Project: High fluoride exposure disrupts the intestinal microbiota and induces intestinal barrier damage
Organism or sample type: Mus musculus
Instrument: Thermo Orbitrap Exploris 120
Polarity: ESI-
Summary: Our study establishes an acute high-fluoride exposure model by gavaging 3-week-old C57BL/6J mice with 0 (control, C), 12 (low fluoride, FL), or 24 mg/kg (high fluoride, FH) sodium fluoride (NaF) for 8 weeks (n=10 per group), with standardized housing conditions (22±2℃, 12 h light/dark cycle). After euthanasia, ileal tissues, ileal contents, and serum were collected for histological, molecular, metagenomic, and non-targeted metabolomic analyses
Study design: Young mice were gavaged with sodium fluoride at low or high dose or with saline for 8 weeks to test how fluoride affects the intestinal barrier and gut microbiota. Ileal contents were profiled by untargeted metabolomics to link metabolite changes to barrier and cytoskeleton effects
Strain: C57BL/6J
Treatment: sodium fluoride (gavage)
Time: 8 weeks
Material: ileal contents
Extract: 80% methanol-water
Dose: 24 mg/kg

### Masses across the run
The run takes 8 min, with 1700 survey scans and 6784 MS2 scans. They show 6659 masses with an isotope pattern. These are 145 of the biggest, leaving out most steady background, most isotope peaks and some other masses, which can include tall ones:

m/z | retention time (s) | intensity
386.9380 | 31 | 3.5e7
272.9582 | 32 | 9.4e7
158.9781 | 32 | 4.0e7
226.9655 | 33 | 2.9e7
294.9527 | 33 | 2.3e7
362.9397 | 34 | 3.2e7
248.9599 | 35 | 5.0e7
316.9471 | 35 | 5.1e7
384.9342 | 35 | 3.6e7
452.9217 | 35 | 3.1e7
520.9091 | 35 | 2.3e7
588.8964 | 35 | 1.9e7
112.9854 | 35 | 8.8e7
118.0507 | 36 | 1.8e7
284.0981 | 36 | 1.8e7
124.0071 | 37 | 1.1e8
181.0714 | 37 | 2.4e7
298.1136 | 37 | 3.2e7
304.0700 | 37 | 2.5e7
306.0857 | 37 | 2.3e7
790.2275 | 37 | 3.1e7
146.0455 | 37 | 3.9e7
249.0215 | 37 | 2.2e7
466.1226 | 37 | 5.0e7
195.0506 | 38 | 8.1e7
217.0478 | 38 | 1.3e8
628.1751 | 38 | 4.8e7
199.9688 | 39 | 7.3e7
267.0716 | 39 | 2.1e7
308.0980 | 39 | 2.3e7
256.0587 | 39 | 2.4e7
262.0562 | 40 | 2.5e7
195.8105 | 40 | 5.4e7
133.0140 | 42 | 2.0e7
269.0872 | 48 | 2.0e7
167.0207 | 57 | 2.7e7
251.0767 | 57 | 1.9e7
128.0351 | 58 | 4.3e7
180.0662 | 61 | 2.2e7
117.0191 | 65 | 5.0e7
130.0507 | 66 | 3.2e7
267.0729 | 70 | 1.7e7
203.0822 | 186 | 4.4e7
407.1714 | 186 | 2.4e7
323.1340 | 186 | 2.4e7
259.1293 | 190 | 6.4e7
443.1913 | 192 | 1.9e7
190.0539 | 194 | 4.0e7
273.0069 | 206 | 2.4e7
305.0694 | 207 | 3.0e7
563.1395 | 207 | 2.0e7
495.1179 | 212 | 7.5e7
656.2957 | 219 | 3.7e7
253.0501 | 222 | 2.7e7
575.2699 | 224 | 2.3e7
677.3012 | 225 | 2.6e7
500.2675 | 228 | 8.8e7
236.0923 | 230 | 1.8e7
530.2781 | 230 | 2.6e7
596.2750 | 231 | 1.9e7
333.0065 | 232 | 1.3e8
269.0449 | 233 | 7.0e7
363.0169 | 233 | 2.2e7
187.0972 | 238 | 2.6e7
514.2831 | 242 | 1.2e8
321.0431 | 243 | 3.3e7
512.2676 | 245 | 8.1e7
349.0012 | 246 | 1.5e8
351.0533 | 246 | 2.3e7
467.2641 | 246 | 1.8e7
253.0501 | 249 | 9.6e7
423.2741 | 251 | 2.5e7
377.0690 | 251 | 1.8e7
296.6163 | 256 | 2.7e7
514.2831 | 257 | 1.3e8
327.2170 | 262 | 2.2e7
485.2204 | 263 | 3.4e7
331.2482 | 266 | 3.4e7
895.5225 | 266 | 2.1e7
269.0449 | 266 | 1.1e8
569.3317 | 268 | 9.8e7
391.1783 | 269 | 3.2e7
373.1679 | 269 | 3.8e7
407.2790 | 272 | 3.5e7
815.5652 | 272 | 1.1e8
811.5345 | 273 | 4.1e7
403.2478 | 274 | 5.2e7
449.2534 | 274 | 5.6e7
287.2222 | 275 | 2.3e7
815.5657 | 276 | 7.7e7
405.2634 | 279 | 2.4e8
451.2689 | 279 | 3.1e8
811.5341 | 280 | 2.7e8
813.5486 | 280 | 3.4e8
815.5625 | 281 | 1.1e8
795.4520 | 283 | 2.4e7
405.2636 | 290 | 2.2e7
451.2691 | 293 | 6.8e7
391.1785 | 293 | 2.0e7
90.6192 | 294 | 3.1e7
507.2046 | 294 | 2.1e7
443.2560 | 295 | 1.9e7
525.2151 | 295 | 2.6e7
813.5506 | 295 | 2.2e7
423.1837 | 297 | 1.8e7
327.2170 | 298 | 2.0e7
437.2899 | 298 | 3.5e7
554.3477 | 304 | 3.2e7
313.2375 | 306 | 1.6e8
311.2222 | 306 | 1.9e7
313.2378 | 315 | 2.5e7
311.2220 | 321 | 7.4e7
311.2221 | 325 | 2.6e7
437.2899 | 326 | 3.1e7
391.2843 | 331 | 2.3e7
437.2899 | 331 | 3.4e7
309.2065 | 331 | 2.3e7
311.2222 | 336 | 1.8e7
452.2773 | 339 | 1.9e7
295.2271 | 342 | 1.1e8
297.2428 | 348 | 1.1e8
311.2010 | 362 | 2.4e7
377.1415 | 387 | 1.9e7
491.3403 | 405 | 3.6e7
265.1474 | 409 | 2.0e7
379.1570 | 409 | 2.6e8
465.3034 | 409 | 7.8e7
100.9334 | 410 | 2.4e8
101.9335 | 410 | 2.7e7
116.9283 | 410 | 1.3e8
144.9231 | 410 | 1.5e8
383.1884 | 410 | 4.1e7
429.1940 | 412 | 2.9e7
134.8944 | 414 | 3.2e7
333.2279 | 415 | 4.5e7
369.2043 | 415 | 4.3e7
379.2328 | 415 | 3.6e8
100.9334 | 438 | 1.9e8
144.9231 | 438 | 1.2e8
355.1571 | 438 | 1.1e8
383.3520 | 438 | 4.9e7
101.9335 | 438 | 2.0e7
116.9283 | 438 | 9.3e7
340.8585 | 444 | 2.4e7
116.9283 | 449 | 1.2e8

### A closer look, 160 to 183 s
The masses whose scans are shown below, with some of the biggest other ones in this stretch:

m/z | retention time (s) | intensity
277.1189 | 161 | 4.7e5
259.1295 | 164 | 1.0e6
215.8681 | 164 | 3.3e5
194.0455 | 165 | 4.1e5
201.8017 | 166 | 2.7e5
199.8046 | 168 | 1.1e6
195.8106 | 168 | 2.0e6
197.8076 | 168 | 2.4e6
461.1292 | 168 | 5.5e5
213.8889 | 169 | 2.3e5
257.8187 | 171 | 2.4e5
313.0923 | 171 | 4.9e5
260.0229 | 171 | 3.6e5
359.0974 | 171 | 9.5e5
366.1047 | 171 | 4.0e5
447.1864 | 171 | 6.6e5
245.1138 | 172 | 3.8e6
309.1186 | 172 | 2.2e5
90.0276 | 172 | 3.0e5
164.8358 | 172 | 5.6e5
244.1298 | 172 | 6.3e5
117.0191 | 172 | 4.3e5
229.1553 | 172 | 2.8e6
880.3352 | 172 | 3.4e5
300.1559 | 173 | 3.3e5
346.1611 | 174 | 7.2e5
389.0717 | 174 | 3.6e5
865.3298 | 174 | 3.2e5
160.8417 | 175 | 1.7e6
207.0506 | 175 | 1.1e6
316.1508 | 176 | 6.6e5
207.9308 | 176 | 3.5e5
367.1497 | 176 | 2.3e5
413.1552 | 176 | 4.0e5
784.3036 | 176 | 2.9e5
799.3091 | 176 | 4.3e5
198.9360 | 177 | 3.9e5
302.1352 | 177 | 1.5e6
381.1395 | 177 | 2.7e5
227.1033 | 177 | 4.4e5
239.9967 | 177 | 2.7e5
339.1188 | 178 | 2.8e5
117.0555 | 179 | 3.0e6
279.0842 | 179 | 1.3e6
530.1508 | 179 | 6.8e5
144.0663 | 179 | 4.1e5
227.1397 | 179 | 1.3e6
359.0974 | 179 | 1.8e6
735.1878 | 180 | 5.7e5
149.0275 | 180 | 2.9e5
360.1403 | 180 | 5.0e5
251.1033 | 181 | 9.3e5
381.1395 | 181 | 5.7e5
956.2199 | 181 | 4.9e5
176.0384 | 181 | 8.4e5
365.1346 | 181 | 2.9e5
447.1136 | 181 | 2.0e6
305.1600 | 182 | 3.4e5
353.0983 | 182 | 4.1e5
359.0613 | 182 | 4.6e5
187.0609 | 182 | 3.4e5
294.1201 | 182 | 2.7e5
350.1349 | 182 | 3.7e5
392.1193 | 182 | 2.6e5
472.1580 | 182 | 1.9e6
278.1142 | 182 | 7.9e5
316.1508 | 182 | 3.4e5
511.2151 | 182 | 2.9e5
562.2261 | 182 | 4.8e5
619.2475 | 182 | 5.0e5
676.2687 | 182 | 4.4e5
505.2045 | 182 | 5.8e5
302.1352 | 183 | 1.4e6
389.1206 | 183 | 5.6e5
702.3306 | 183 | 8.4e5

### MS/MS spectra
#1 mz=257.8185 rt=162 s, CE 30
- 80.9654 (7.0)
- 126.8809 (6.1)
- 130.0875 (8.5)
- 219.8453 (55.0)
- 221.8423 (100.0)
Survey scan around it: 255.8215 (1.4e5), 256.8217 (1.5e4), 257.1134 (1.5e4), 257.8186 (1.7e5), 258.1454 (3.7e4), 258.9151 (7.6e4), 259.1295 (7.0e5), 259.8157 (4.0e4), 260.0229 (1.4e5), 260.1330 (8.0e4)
Likely inorganic or metal-containing ion. This scan alone may not settle the call.

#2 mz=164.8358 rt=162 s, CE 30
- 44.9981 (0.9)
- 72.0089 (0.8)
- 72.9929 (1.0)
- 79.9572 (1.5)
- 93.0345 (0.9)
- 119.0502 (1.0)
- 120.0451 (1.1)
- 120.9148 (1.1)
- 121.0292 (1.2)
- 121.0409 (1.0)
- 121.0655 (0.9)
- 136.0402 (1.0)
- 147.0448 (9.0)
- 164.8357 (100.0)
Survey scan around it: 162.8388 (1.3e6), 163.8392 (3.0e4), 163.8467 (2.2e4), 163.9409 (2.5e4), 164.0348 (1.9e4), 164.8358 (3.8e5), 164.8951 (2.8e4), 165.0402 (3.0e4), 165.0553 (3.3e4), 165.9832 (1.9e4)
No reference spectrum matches. No formula scored well.

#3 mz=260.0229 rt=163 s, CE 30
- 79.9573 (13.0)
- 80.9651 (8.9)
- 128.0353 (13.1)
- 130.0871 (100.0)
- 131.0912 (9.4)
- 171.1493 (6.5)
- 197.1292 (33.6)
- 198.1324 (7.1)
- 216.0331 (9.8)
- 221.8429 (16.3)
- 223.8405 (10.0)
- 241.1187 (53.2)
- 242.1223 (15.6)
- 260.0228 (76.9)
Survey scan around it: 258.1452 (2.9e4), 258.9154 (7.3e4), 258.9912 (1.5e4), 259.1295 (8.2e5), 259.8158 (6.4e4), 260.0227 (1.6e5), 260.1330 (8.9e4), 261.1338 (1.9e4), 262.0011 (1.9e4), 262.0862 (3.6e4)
The ion is C9H10NO6S-. This scan alone may not settle the call. Much of the strong signal is not assigned to this ion.

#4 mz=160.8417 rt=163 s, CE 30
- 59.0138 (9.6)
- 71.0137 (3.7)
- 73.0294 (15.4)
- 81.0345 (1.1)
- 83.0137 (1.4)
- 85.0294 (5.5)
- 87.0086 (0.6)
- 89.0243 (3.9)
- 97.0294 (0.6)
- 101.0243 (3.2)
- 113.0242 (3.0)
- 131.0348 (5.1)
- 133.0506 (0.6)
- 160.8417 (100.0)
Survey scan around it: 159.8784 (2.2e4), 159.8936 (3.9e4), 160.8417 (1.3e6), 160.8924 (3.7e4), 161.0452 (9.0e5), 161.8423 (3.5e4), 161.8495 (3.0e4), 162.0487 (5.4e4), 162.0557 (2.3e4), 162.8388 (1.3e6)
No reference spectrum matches. No formula scored well.

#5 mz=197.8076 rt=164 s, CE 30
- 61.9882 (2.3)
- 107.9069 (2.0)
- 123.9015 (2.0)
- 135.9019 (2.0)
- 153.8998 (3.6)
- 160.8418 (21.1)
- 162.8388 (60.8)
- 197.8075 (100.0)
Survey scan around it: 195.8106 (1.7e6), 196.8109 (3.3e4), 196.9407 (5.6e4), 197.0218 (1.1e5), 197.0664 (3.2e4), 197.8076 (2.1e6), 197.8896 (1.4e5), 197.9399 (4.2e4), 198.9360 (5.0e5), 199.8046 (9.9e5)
Likely inorganic or metal-containing ion. This scan alone may not settle the call.

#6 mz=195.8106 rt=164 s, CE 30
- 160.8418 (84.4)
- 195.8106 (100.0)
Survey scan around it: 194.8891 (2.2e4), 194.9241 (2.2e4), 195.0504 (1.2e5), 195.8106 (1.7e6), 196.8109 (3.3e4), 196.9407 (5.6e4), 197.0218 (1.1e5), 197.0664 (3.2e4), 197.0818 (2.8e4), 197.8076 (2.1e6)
Likely inorganic or metal-containing ion.

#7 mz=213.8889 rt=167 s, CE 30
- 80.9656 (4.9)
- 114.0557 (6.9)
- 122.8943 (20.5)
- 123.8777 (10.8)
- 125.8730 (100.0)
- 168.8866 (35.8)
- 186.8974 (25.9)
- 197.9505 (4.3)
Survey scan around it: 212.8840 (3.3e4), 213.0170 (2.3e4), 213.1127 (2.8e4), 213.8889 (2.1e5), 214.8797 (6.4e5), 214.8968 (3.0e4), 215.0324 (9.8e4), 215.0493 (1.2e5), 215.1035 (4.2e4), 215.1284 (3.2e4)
Likely inorganic or metal-containing ion.

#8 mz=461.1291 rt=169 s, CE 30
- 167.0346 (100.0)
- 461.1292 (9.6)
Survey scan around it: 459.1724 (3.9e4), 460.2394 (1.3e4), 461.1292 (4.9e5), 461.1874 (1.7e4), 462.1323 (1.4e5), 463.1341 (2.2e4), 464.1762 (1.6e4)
Ion C19H25O13-, likely [M-H]- of C19H26O13; structure open. Class: Tannins.
Assigned peaks: m/z 461.1292 precursor; m/z 167.0346 C8H7O4-
Possible structures for C19H26O13 [M-H]- (probability): COc1cc(C(=O)OC2OC(CO)C(O)C(O)C2OC2OCC(O)(CO)C2O)ccc1O 0.12; COc1cc(C(=O)O)ccc1OC1OC(CO)C(O)C(O)C1OC1OCC(O)(CO)C1O (in silico) 0.05; not listed 0.83

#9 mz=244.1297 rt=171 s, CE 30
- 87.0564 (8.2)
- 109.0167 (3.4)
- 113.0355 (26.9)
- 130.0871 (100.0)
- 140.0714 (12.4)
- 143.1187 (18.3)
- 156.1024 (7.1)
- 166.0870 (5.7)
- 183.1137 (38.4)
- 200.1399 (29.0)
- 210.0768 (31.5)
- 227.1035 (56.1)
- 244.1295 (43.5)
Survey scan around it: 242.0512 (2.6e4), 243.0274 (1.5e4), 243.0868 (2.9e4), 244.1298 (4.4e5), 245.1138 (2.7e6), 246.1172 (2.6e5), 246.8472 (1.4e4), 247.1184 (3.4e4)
Ion C10H18N3O4-, likely [M-H]- of C10H19N3O4; structure open.
Assigned peaks: m/z 244.1295 precursor; m/z 227.1035 C10H15N2O4-; m/z 200.1399 C9H18N3O2-; m/z 183.1137 C9H15N2O2-; m/z 166.0870 C9H12NO2-; m/z 156.1024 C8H14NO2-; m/z 143.1187 C7H15N2O-; m/z 140.0714 C7H10NO2-; m/z 130.0871 C6H12NO2-; m/z 113.0355 C4H5N2O2-; m/z 87.0564 C3H7N2O-

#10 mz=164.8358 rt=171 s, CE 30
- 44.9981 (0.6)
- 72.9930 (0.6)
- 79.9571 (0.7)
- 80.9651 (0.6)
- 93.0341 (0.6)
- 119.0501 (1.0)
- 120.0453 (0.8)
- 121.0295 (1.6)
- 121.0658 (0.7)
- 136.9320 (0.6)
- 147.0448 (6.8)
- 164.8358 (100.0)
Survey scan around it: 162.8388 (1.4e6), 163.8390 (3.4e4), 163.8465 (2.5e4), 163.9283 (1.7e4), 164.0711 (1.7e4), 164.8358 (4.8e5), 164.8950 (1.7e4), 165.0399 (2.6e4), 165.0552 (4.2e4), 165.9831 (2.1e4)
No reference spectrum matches. No formula scored well.

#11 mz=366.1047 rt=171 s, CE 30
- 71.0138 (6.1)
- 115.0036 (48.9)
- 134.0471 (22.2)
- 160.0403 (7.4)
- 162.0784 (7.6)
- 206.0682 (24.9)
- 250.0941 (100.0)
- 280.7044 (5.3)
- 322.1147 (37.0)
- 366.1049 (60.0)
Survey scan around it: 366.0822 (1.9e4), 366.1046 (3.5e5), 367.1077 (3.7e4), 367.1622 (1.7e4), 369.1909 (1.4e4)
Ion C14H16N5O7-, likely [M-H]- of C14H17N5O7; structure open. Class: Purine nucleosides.
Assigned peaks: m/z 366.1049 precursor; m/z 322.1147 C13H16N5O5-; m/z 250.0941 C10H12N5O3-; m/z 206.0682 C8H8N5O2-; m/z 162.0784 C7H8N5-; m/z 160.0403 C9H6NO2-; m/z 134.0471 C5H4N5-; m/z 115.0036 C4H3O4-; m/z 71.0138 C3H3O2-
Possible structures for C14H17N5O7 [M-H]- (probability): O=C(O)CC(Nc1ncnc2c1ncn2C1CC(O)C(CO)O1)C(=O)O (in silico) 0.22; not listed 0.78

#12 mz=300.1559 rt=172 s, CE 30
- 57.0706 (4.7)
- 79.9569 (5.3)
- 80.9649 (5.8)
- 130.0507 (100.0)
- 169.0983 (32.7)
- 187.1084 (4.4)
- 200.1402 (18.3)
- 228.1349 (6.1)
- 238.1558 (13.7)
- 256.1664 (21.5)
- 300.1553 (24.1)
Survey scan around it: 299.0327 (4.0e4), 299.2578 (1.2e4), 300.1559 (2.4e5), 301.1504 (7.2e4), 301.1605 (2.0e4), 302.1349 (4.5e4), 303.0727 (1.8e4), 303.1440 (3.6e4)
The ion is C13H22N3O5-. Class: Carboxylic acids and derivatives.
Assigned peaks: m/z 300.1553 precursor; m/z 256.1664 C12H22N3O3-; m/z 238.1558 C12H20N3O2-; m/z 228.1349 C10H18N3O3-; m/z 200.1402 C9H18N3O2-; m/z 187.1084 C8H15N2O3-; m/z 169.0983 C8H13N2O2-; m/z 130.0507 C5H8NO3-; m/z 57.0706 C4H9-

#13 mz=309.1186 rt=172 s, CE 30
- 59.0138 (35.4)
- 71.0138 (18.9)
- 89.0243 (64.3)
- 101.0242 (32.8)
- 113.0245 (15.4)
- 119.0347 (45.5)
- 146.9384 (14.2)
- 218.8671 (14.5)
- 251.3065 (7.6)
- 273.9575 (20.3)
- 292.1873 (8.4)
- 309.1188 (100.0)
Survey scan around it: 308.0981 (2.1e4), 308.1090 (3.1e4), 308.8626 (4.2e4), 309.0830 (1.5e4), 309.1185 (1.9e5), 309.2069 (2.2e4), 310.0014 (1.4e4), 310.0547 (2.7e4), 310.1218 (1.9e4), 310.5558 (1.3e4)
The ion is C12H21O9-.
Assigned peaks: m/z 309.1188 precursor; m/z 119.0347 C4H7O4-; m/z 113.0245 C5H5O3-; m/z 101.0242 C4H5O3-; m/z 89.0243 C3H5O3-; m/z 71.0138 C3H3O2-; m/z 59.0138 C2H3O2-

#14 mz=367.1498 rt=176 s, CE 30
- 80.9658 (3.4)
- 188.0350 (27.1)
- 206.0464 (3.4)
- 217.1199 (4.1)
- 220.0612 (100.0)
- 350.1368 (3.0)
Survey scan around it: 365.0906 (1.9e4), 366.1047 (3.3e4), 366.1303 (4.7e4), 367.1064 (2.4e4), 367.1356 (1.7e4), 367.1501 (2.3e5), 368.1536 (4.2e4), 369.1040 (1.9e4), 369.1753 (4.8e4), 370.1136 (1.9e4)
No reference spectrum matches. Ranked ion formulas (unconfirmed): C17H23N2O7- 0.41.

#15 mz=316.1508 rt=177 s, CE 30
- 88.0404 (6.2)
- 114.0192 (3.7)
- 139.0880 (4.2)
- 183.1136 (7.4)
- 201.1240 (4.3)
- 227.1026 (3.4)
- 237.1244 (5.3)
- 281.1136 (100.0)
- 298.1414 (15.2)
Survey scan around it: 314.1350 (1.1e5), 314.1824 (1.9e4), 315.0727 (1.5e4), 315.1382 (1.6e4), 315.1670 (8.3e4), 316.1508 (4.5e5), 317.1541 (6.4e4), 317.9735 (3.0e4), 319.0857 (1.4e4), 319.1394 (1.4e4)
Ion C13H22N3O6-, likely [M-H]- of C13H23N3O6; structure open. Class: Polypeptides.
Assigned peaks: m/z 281.1136 C13H17N2O5-; m/z 237.1244 C12H17N2O3-; m/z 201.1240 C9H17N2O3-; m/z 183.1136 C9H15N2O2-; m/z 139.0880 C7H11N2O-; m/z 88.0404 C3H6NO2-

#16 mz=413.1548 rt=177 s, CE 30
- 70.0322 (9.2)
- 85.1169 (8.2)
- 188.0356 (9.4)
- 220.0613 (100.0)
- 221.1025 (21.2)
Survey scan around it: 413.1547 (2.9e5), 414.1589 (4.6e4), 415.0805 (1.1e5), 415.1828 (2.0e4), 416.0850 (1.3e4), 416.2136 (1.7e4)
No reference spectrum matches. No formula scored well.

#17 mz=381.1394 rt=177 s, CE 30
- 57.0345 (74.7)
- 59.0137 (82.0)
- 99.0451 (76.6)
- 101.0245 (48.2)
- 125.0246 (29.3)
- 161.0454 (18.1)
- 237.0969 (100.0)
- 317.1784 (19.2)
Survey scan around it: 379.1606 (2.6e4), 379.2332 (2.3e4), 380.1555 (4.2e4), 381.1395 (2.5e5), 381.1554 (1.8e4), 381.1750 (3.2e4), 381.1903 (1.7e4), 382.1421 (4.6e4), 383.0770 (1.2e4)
The ion is C15H25O11-. Class: Saccharolipids.
Assigned peaks: m/z 237.0969 C9H17O7-; m/z 161.0454 C6H9O5-; m/z 125.0246 C6H5O3-; m/z 101.0245 C4H5O3-; m/z 99.0451 C5H7O2-; m/z 59.0137 C2H3O2-; m/z 57.0345 C3H5O-

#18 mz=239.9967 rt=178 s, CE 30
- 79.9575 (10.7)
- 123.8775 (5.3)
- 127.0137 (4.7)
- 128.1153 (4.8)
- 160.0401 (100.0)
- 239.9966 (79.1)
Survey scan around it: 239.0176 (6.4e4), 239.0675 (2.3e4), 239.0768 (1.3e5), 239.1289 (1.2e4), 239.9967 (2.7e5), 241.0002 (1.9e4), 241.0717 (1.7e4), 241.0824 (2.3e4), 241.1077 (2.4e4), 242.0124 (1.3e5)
Ion C9H6NO5S-, likely [M-H]- of C9H7NO5S; structure open.
Assigned peaks: m/z 239.9966 precursor; m/z 160.0401 C9H6NO2-

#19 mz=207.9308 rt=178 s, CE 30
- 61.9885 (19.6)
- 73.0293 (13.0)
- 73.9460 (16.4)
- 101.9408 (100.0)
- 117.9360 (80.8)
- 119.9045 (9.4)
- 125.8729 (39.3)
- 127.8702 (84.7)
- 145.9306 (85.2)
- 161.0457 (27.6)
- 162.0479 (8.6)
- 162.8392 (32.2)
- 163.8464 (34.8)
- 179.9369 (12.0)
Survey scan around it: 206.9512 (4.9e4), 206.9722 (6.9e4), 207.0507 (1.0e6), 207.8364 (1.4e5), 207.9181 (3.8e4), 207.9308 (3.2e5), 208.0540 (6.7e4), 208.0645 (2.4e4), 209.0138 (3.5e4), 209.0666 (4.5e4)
Likely inorganic or metal-containing ion.

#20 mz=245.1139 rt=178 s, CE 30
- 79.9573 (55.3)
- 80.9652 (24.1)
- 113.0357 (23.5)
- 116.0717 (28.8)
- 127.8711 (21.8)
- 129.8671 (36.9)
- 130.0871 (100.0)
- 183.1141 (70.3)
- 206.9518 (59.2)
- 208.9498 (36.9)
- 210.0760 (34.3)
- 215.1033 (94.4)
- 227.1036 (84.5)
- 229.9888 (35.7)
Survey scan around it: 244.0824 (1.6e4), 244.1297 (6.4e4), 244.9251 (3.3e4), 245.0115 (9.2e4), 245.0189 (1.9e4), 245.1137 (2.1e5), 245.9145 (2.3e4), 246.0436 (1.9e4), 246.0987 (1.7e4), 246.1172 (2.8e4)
Ion C10H17N2O5-, likely [M-H]- of C10H18N2O5; structure open. Class: Carboxylic acids and derivatives. This scan alone may not settle the call.
Assigned peaks: m/z 227.1036 C10H15N2O4-; m/z 215.1033 C9H15N2O4-; m/z 210.0760 C10H12NO4-; m/z 183.1141 C9H15N2O2-; m/z 130.0871 C6H12NO2-; m/z 116.0717 C5H10NO2-; m/z 113.0357 C4H5N2O2-
Possible structures for C10H18N2O5 [M-H]- (probability): CC(=O)NC(CO)C(=O)NC(C(=O)O)C(C)C (in silico) 0.17; not listed 0.83

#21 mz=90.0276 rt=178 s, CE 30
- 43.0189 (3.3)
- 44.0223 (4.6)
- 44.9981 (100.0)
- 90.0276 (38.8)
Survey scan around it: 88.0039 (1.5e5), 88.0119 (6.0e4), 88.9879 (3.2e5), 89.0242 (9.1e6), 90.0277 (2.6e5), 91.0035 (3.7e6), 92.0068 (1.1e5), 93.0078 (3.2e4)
The ion is C3H5O3-. What was isolated is the M+1 isotope of that ion.

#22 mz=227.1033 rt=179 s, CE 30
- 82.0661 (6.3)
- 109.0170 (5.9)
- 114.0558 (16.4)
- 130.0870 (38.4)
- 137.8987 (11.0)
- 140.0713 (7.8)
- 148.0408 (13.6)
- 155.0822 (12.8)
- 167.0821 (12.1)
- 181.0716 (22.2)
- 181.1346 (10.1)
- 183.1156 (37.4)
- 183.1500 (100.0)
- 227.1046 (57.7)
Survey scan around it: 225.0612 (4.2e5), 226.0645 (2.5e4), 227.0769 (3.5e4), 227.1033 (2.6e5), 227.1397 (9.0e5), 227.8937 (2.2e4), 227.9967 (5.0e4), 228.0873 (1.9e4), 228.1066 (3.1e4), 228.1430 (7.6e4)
Best ion formula, uncertain: C10H15N2O4-. The spectrum may be mixed.

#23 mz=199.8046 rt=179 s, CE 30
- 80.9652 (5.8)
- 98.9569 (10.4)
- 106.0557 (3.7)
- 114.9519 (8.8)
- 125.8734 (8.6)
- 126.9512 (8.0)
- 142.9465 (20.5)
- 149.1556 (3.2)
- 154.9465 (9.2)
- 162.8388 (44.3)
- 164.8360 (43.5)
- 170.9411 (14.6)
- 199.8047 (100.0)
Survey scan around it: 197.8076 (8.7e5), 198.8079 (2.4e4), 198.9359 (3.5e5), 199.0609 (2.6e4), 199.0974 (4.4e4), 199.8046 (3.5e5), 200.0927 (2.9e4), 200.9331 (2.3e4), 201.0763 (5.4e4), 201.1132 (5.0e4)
Likely inorganic or metal-containing ion.

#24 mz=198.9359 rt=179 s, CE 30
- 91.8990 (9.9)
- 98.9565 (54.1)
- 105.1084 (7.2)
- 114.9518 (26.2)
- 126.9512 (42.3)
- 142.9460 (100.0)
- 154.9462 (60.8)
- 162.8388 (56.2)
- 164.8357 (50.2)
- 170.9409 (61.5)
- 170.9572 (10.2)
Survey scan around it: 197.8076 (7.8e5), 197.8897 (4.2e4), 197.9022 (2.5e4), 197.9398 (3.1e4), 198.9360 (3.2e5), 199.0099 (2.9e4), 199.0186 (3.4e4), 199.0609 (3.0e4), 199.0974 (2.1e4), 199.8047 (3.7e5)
Likely inorganic or metal-containing ion.

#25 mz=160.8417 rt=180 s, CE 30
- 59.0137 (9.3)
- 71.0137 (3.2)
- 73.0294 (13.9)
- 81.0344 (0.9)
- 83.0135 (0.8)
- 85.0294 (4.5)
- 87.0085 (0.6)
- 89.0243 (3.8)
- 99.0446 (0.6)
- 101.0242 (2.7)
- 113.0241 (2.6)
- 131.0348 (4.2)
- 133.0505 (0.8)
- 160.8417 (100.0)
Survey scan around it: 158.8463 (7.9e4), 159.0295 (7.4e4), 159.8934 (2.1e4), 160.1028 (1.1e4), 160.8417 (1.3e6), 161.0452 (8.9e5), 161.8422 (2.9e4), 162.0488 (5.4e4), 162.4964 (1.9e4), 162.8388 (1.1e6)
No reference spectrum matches. No formula scored well.

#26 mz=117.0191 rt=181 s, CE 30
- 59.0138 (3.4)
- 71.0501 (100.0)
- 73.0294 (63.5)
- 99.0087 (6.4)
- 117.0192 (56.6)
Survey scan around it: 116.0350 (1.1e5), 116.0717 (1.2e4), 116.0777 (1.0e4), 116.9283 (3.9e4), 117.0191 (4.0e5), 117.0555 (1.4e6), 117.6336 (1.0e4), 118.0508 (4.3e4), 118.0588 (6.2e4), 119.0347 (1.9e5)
The ion is C4H5O4-. The spectrum may be mixed.

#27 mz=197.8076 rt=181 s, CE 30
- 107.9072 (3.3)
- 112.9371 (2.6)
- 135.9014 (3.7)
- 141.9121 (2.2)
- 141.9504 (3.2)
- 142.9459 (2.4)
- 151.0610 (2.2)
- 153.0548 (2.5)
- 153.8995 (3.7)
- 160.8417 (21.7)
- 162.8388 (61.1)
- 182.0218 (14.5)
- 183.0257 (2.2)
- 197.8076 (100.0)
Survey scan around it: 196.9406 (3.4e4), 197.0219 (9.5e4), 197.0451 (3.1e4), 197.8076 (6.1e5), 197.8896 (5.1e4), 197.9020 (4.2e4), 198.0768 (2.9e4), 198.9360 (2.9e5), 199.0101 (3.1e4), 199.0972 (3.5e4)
Likely inorganic or metal-containing ion.

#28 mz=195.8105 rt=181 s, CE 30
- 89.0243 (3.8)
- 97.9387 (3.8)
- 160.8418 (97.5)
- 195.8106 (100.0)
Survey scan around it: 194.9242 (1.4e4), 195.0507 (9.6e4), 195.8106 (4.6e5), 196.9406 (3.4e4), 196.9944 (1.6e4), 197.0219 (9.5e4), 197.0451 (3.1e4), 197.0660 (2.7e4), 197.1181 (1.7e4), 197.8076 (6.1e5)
Likely inorganic or metal-containing ion. This scan alone may not settle the call.

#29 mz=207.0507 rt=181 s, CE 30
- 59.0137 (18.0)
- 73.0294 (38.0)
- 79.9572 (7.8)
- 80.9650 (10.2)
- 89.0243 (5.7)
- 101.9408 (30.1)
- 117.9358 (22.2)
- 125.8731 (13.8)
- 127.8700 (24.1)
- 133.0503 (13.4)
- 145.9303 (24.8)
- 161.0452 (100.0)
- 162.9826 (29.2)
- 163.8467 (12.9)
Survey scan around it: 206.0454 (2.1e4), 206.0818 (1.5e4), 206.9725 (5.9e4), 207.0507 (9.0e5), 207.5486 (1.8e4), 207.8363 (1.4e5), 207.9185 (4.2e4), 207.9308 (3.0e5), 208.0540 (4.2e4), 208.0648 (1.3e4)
The ion is C7H11O7-. This scan alone may not settle the call.
Assigned peaks: m/z 161.0452 C6H9O5-; m/z 133.0503 C5H9O4-; m/z 89.0243 C3H5O3-; m/z 73.0294 C3H5O2-; m/z 59.0137 C2H3O2-

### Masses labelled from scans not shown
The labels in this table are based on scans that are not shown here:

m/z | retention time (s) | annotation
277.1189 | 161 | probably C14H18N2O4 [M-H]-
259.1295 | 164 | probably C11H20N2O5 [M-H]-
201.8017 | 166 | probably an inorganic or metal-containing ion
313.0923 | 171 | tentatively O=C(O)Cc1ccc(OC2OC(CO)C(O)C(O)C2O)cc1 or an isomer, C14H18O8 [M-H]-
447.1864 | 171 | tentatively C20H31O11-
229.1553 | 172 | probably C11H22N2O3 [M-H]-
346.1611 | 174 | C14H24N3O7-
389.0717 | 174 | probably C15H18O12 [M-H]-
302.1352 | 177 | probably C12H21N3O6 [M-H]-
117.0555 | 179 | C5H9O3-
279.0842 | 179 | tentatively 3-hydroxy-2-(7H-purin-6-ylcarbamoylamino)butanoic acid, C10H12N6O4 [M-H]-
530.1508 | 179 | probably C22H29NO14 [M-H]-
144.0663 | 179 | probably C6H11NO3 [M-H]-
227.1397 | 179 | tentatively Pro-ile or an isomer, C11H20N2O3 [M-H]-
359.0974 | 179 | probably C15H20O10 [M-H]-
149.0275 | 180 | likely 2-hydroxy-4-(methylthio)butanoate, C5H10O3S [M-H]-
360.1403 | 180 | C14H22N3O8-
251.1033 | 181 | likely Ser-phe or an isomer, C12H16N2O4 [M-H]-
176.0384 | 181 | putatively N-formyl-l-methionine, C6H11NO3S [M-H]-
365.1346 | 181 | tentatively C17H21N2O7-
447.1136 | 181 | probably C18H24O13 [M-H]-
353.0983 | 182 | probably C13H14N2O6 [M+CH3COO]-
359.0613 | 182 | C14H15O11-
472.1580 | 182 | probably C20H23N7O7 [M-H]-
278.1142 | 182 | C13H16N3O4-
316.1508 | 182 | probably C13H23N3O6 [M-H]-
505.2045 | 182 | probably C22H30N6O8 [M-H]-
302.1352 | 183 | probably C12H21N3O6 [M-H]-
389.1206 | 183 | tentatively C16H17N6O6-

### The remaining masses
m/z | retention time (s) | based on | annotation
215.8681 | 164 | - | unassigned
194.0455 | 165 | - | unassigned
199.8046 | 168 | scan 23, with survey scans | probably an isotope peak of 197.8076
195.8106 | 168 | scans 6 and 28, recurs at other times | probably an inorganic or metal-containing ion (perhaps background, or a peak's tail)
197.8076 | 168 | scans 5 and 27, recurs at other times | probably an inorganic or metal-containing ion (perhaps background, or a peak's tail)
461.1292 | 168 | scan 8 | probably C19H26O13 [M-H]-
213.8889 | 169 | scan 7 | probably an inorganic or metal-containing ion
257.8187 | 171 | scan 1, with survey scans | probably an isotope peak of 255.8217
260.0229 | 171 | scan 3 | probably C9H10NO6S- (the spectrum may be mixed)
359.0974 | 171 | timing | probably [M+HCOO]- of the molecule that gives 313.0923 (tentatively O=C(O)Cc1ccc(OC2OC(CO)C(O)C(O)C2O)cc1 or an isomer)
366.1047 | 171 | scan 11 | probably C14H17N5O7 [M-H]-
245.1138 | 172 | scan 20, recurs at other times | probably C10H18N2O5 [M-H]- (perhaps background, or a peak's tail)
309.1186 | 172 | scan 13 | C12H21O9-
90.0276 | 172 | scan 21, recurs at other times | perhaps an isotope peak of C3H5O3- (perhaps background, or a peak's tail)
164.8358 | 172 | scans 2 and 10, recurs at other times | unassigned (perhaps background, or a peak's tail)
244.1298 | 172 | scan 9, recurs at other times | probably C10H19N3O4 [M-H]- (perhaps background, or a peak's tail)
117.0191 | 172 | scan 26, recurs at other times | probably C4H5O4- (the spectrum may be mixed) (perhaps background, or a peak's tail)
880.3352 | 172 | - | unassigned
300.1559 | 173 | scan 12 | C13H22N3O5-
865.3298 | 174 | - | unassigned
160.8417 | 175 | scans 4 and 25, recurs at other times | unassigned (perhaps background, or a peak's tail)
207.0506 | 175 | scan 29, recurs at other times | probably C7H11O7- (perhaps background, or a peak's tail)
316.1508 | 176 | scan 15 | probably C13H23N3O6 [M-H]-
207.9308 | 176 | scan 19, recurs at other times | probably an inorganic or metal-containing ion (perhaps background, or a peak's tail)
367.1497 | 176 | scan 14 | unassigned
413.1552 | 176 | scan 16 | unassigned
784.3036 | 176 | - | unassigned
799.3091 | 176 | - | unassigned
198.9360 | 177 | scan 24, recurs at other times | probably an inorganic or metal-containing ion (perhaps background, or a peak's tail)
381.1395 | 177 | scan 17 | C15H25O11-
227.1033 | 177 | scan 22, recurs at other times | tentatively C10H15N2O4- (the spectrum may be mixed) (perhaps background, or a peak's tail)
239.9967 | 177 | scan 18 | probably C9H7NO5S [M-H]-
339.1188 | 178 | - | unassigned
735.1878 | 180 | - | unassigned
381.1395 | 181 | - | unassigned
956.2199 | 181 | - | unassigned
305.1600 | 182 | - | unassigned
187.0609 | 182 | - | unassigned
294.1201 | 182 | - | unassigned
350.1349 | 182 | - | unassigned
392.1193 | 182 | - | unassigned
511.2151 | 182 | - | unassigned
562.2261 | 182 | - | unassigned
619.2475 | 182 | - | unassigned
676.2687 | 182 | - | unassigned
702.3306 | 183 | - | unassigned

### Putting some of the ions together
- At 171 s, 2 masses probably come from one molecule, tentatively O=C(O)Cc1ccc(OC2OC(CO)C(O)C(O)C2O)cc1 or an isomer (C14H18O8): 313.0923 [M-H]- and 359.0974 [M+HCOO]-.